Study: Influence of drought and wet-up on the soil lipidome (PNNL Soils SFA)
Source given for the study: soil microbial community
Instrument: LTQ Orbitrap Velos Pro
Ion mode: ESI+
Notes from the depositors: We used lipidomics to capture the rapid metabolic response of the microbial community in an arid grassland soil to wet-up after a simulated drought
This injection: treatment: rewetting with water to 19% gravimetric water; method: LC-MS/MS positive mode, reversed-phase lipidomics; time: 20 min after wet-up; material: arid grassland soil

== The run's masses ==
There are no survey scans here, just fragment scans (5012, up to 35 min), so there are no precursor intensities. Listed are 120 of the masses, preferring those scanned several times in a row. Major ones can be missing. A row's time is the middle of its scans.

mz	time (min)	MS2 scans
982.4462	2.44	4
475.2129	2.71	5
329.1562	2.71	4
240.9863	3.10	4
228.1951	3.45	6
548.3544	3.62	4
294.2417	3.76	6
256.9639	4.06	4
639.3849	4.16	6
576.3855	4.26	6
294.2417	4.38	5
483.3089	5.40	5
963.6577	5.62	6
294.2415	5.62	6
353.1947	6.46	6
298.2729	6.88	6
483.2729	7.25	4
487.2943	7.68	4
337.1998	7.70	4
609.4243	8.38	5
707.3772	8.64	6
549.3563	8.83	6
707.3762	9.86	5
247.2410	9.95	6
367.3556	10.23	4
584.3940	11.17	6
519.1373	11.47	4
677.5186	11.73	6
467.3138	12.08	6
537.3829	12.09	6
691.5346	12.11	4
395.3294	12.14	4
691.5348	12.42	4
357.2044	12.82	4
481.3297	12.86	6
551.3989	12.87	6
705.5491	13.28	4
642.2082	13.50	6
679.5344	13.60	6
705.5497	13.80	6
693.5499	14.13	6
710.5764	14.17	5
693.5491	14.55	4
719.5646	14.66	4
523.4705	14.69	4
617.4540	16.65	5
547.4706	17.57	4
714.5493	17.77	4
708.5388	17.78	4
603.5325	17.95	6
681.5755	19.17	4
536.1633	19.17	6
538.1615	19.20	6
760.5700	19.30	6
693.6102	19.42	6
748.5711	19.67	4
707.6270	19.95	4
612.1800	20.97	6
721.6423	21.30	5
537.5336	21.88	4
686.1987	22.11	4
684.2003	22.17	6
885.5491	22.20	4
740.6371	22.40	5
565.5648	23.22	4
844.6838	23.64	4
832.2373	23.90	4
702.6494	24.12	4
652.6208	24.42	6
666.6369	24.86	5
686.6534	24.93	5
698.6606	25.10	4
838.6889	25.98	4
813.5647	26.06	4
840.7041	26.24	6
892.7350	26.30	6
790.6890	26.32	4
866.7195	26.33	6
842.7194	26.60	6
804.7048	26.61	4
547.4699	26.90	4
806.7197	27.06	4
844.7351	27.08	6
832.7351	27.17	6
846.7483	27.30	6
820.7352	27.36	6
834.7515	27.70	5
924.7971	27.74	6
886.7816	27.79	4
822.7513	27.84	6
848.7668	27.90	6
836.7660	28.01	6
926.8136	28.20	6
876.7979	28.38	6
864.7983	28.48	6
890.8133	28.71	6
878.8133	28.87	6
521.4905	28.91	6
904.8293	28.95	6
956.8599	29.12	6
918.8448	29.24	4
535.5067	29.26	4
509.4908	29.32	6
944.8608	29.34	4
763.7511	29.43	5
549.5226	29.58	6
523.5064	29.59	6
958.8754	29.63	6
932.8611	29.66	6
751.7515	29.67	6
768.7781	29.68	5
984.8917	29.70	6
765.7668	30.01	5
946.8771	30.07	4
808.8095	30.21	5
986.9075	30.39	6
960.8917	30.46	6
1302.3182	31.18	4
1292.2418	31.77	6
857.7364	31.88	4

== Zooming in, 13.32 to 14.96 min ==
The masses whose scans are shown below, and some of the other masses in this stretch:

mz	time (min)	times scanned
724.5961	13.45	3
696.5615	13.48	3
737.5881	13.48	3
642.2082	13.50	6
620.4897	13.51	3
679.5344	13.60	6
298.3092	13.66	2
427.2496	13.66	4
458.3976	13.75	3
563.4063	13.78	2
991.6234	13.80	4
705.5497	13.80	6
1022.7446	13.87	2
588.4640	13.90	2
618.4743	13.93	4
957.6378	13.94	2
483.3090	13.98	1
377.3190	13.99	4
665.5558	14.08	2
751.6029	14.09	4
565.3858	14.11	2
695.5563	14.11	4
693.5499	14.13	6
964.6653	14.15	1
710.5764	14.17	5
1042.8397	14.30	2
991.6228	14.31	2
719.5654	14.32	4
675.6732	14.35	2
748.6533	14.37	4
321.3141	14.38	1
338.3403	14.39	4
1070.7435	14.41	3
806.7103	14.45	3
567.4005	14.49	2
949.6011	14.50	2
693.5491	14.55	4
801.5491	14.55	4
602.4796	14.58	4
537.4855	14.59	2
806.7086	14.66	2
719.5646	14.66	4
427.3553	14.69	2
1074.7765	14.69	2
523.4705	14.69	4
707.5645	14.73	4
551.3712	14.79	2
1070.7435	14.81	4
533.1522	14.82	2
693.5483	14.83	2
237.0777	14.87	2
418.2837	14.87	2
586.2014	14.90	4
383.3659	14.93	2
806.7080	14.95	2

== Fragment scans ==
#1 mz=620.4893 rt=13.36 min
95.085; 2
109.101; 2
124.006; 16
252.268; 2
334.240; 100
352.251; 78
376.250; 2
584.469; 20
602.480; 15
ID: Tentatively Sulfobacin A, CC(C)CCCCCCCCCCCC(O)CC(=O)NC(CS(=O)(=O)O)C(O)CCCCCCCCCCCC(C)C or a related isomer (C34H69NO6S, [M+H]+).
Annotated peaks: m/z 124.006 C2H6NO3S+ | m/z 334.240 C17H36NO3S+ | m/z 352.251 C17H38NO4S+ | m/z 584.469 C34H66NO4S+ (loss of 2 H2O) | m/z 602.480 C34H68NO5S+ (loss of H2O)

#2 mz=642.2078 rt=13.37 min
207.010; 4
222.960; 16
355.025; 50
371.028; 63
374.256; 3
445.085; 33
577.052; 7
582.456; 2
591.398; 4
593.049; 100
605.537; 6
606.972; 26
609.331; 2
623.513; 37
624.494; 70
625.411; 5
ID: Reads as siloxane background ion. A better scan would help confirm this.

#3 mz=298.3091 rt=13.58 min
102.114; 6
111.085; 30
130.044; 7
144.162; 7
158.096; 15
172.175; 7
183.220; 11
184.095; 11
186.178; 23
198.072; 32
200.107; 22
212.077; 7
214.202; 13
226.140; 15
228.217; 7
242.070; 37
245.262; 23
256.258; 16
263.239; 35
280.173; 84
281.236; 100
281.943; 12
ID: Ion formula probably C19H40NO+.

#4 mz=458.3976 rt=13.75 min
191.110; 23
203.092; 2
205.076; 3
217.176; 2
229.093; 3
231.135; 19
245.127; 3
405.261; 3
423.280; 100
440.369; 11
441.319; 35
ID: Composition C30H52NO2+; not identified further. A better scan would help confirm this. Some main peaks are unassigned, so the spectrum may be mixed.

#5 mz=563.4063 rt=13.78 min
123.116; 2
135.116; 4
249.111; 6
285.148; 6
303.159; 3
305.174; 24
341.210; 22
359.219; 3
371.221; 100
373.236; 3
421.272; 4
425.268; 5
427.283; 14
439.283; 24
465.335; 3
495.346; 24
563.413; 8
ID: Candidate ion formulas, none certain: C37H55O4+ 0.69. Assuming C37H55O4+: assigned product ions: 495.346 C32H47O4+, 439.283 C28H39O4+, 427.283 C27H39O4+, 425.268 C27H37O4+, 371.221 C23H31O4+, 341.210 C22H29O3+, 305.174 C18H25O4+, 285.148 C18H21O3+, 249.111 C14H17O4+.

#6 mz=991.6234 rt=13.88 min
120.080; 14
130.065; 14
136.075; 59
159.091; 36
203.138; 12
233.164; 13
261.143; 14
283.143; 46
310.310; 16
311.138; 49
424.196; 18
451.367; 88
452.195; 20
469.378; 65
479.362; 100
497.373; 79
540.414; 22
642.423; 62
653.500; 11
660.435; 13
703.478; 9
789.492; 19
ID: Fragments with one fitting formula: 159.091 C10H11N2+, 136.075 C8H10NO+, 130.065 C9H8N+, 120.080 C8H10N+. Often a marker: 159.091 (tryptophan immonium), 136.075 (tyrosine immonium); isomers are possible.

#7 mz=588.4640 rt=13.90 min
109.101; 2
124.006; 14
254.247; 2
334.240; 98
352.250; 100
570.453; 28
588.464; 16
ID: Tentatively CCCCCCC=CCCCCCCCC(=O)NC(CS(=O)(=O)O)C(O)CCCCCCCCCCCCCC or a related isomer (C33H65NO5S, [M+H]+). Likely class: Fatty Acyls.
Annotated peaks: m/z 124.006 C2H6NO3S+ | m/z 334.240 C17H36NO3S+ | m/z 352.250 C17H38NO4S+ | m/z 570.453 C33H64NO4S+ (loss of H2O) | m/z 588.464 C33H66NO5S+ precursor

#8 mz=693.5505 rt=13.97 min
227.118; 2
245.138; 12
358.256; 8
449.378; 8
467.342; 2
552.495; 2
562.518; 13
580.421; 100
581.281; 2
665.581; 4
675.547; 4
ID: Candidate ion formulas, none certain: C37H78N2O7P+ 0.25.

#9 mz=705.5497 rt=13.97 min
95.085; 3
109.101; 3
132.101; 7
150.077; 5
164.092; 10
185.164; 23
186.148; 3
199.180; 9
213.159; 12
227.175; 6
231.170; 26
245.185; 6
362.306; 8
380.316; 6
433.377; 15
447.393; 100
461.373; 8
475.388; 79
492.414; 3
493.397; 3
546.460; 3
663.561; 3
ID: Fragments with one fitting formula: 164.092 C7H10N5+, 132.101 C6H14NO2+.

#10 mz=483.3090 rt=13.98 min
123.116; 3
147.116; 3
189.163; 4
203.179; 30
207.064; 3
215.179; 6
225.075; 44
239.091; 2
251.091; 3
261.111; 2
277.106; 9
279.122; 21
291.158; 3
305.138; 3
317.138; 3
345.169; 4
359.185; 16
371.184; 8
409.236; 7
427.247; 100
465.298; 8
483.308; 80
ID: Ion formula probably C30H43O5+.
Annotated peaks: m/z 203.179 C15H23+ | m/z 215.179 C16H23+ | m/z 225.075 C11H13O5+ | m/z 277.106 C15H17O5+ | m/z 279.122 C15H19O5+ | m/z 345.169 C20H25O5+ | m/z 359.185 C21H27O5+ | m/z 371.184 C22H27O5+ | m/z 409.236 C26H33O4+ (loss of C4H10O) | m/z 427.247 C26H35O5+ (loss of C4H8) | m/z 465.298 C30H41O4+ (loss of H2O) | m/z 483.308 C30H43O5+ precursor

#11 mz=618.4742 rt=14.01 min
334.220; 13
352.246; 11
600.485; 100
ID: Composition C34H68NO6S+; not identified further. A better scan would help confirm this. Some main peaks are unassigned, so the spectrum may be mixed.

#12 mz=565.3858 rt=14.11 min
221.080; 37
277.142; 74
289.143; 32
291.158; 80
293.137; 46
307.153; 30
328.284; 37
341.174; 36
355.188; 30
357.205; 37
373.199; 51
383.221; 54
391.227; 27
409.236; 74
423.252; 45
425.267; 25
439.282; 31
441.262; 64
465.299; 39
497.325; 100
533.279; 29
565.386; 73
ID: Ion C36H53O5+, likely [M+H]+ of C36H52O5; structure open. Likely class: Prenol lipids.
Annotated peaks: m/z 221.080 C12H13O4+ | m/z 277.142 C16H21O4+ | m/z 289.143 C17H21O4+ | m/z 291.158 C17H23O4+ | m/z 293.137 C16H21O5+ | m/z 307.153 C17H23O5+ | m/z 341.174 C21H25O4+ | m/z 355.188 C22H27O4+ | m/z 357.205 C22H29O4+ | m/z 373.199 C22H29O5+ | m/z 383.221 C24H31O4+ | m/z 391.227 C26H31O3+ | m/z 409.236 C26H33O4+ | m/z 423.252 C27H35O4+ | m/z 425.267 C27H37O4+ | m/z 439.282 C28H39O4+ | m/z 441.262 C27H37O5+ | m/z 465.299 C30H41O4+ | m/z 497.325 C31H45O5+ (loss of C5H8) | m/z 565.386 C36H53O5+ precursor

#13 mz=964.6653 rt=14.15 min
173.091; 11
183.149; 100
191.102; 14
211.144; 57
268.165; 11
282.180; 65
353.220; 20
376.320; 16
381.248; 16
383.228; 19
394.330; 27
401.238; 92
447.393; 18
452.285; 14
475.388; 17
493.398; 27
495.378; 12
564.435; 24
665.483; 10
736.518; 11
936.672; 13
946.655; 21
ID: Likely Peptidolipin NA, CCCCCCCCCCCCCCCCCC1CC(=O)NC(C(C)O)C(=O)NC(C(C)C)C(=O)NC(C)C(=O)N2CCCC2C(=O)NC(C(C)CC)C(=O)NC(C)C(=O)NC(C(C)O)C(=O)O1 or a close isomer (C50H89N7O11, [M+H]+).
Annotated peaks: m/z 173.091 C7H13N2O3+ | m/z 183.149 C10H19N2O+ | m/z 191.102 C7H15N2O4+ | m/z 211.144 C11H19N2O2+ | m/z 268.165 C13H22N3O3+ | m/z 282.180 C14H24N3O3+ | m/z 353.220 C22H29N2O2+ | m/z 376.320 C24H42NO2+ | m/z 394.330 C24H44NO3+ | m/z 447.393 C28H51N2O2+ | m/z 475.388 C29H51N2O3+ | m/z 936.672 C49H90N7O10+ (loss of CO) | m/z 946.655 C50H88N7O10+ (loss of H2O)

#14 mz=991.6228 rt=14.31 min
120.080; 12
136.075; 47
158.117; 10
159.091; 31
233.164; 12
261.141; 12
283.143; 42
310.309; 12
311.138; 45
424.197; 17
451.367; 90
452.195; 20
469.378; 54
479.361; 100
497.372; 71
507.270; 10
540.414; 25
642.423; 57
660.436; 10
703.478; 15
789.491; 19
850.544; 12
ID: Fragments with one fitting formula: 159.091 C10H11N2+, 158.117 C8H16NO2+, 136.075 C8H10NO+, 120.080 C8H10N+. Often a marker: 159.091 (tryptophan immonium), 136.075 (tyrosine immonium); isomers are possible.

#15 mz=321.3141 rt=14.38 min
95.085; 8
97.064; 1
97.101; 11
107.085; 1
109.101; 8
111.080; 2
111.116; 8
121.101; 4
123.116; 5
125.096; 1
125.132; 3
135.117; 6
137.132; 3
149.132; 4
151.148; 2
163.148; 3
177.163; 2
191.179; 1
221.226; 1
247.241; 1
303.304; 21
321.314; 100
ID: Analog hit: Lactobacillic acid | CCCCCCC1CC1CCCCCCCCCC(=O)O | [M+H-H2O]+ | delta +42.0470 | +C3H6. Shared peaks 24, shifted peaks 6. That gives C22H41O+.
Annotated peaks: m/z 95.085 C7H11+ | m/z 97.064 C6H9O+ | m/z 97.101 C7H13+ | m/z 107.085 C8H11+ | m/z 109.101 C8H13+ | m/z 111.080 C7H11O+ | m/z 111.116 C8H15+ | m/z 121.101 C9H13+ | m/z 123.116 C9H15+ | m/z 125.096 C8H13O+ | m/z 125.132 C9H17+ | m/z 135.117 C10H15+ | m/z 137.132 C10H17+ | m/z 149.132 C11H17+ | m/z 151.148 C11H19+ | m/z 163.148 C12H19+ | m/z 177.163 C13H21+ | m/z 191.179 C14H23+ | m/z 221.226 C16H29+ | m/z 247.241 C18H31+ (loss of C4H10O) | m/z 303.304 C22H39+ (loss of H2O) | m/z 321.314 C22H41O+ precursor

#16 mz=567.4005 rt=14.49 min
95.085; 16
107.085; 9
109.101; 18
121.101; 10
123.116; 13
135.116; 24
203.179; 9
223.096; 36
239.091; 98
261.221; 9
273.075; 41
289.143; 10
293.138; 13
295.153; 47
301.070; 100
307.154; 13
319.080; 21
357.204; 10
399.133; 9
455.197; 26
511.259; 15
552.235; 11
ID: Fragments with one fitting formula: 135.116 C10H15+, 123.116 C9H15+, 121.101 C9H13+, 109.101 C8H13+, 107.085 C8H11+, 95.085 C7H11+.

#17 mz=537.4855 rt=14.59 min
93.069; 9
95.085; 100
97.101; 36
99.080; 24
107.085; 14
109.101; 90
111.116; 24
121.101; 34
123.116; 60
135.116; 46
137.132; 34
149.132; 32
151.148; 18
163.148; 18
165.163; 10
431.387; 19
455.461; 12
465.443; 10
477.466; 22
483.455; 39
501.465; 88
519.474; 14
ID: Composition C34H65O4+; not identified further. Likely class: Fatty Acyls.
Annotated peaks: m/z 93.069 C7H9+ | m/z 95.085 C7H11+ | m/z 97.101 C7H13+ | m/z 99.080 C6H11O+ | m/z 107.085 C8H11+ | m/z 109.101 C8H13+ | m/z 111.116 C8H15+ | m/z 121.101 C9H13+ | m/z 123.116 C9H15+ | m/z 135.116 C10H15+ | m/z 137.132 C10H17+ | m/z 149.132 C11H17+ | m/z 151.148 C11H19+ | m/z 163.148 C12H19+ | m/z 165.163 C12H21+ | m/z 455.461 C33H59+ | m/z 465.443 C34H57+ | m/z 477.466 C32H61O2+ (loss of C2H4O2) | m/z 483.455 C34H59O+ (loss of 3 H2O) | m/z 501.465 C34H61O2+ (loss of 2 H2O) | m/z 519.474 C34H63O3+ (loss of H2O)

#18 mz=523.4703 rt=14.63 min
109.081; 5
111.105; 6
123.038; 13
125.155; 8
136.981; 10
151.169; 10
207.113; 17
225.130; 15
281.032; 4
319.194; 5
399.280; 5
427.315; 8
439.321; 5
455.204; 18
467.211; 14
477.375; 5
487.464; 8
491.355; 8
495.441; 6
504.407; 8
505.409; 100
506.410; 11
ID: Composition C33H63O4+; not identified further. A better scan would help confirm this.

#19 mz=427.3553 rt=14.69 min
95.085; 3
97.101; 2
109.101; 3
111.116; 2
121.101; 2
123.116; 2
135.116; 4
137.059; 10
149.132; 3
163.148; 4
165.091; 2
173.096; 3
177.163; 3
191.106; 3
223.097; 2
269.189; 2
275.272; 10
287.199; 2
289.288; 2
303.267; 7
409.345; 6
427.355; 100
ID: Composition C29H47O2+; not identified further. Likely class: Steroids and steroid derivatives.
Annotated peaks: m/z 95.085 C7H11+ | m/z 97.101 C7H13+ | m/z 109.101 C8H13+ | m/z 111.116 C8H15+ | m/z 121.101 C9H13+ | m/z 123.116 C9H15+ | m/z 135.116 C10H15+ | m/z 137.059 C8H9O2+ | m/z 149.132 C11H17+ | m/z 163.148 C12H19+ | m/z 165.091 C10H13O2+ | m/z 173.096 C12H13O+ | m/z 177.163 C13H21+ | m/z 191.106 C12H15O2+ | m/z 269.189 C19H25O+ | m/z 275.272 C20H35+ | m/z 287.199 C19H27O2+ | m/z 289.288 C21H37+ | m/z 303.267 C21H35O+ | m/z 409.345 C29H45O+ (loss of H2O) | m/z 427.355 C29H47O2+ precursor

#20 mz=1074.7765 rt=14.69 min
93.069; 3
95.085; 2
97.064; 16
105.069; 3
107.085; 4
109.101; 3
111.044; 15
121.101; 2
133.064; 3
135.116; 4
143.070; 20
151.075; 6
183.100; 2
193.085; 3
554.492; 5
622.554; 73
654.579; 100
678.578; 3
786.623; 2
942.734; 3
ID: Fragments with one fitting formula: 143.070 C7H11O3+, 111.044 C6H7O2+.

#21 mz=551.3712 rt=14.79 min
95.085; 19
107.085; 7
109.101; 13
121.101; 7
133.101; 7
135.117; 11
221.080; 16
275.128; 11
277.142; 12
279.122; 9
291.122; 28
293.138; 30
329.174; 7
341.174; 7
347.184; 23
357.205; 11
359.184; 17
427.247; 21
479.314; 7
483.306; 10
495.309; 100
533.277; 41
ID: Precursor loses C4H8 to 495.309. Fragments with one fitting formula: 135.117 C10H15+, 133.101 C10H13+, 121.101 C9H13+, 109.101 C8H13+, 107.085 C8H11+, 95.085 C7H11+.

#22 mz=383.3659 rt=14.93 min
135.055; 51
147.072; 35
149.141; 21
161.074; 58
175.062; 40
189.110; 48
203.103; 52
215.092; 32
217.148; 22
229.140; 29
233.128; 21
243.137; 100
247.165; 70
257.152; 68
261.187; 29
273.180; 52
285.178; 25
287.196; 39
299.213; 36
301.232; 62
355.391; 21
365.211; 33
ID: Composition C28H47+; not identified further. A better scan would help confirm this. Some main peaks are unassigned, so the spectrum may be mixed.

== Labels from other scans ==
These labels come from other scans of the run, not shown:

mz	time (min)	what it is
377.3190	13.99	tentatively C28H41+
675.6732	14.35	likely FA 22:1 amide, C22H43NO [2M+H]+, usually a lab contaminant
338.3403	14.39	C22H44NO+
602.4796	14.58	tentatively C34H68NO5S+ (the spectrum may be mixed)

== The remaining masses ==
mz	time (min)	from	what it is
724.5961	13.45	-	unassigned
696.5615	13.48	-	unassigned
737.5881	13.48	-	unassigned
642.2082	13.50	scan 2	probably a siloxane background ion
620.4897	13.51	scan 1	tentatively Sulfobacin A or an isomer, C34H69NO6S [M+H]+
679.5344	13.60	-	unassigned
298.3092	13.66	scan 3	tentatively C19H40NO+
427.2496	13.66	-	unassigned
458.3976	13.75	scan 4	probably C30H52NO2+ (the spectrum may be mixed)
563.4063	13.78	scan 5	unassigned
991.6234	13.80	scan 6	unassigned
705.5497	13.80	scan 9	unassigned
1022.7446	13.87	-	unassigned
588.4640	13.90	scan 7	tentatively CCCCCCC=CCCCCCCCC(=O)NC(CS(=O)(=O)O)C(O)CCCCCCCCCCCCCC or an isomer, C33H65NO5S [M+H]+
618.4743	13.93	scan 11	probably C34H68NO6S+ (the spectrum may be mixed)
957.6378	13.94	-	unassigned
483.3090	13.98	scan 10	tentatively C30H43O5+
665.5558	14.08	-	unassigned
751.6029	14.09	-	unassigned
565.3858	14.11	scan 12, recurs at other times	probably C36H52O5 [M+H]+ (perhaps background, or a peak's tail)
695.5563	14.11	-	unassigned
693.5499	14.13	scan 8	unassigned
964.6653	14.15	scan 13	likely Peptidolipin NA or an isomer, C50H89N7O11 [M+H]+
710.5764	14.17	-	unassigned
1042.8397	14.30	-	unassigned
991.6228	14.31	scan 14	unassigned
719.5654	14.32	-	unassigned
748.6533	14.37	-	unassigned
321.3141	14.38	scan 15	C22H41O+
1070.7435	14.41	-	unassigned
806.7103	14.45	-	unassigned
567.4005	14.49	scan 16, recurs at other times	unassigned (perhaps background, or a peak's tail)
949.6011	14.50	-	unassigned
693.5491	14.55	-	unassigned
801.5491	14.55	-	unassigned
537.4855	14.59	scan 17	C34H65O4+
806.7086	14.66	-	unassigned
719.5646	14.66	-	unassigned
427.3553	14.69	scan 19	C29H47O2+
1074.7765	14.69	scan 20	unassigned
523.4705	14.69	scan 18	probably C33H63O4+
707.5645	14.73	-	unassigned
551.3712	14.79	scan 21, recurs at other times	unassigned (perhaps background, or a peak's tail)
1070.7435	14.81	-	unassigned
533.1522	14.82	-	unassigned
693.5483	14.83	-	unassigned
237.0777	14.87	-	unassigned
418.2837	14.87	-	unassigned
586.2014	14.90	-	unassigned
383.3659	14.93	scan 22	probably C28H47+ (the spectrum may be mixed)
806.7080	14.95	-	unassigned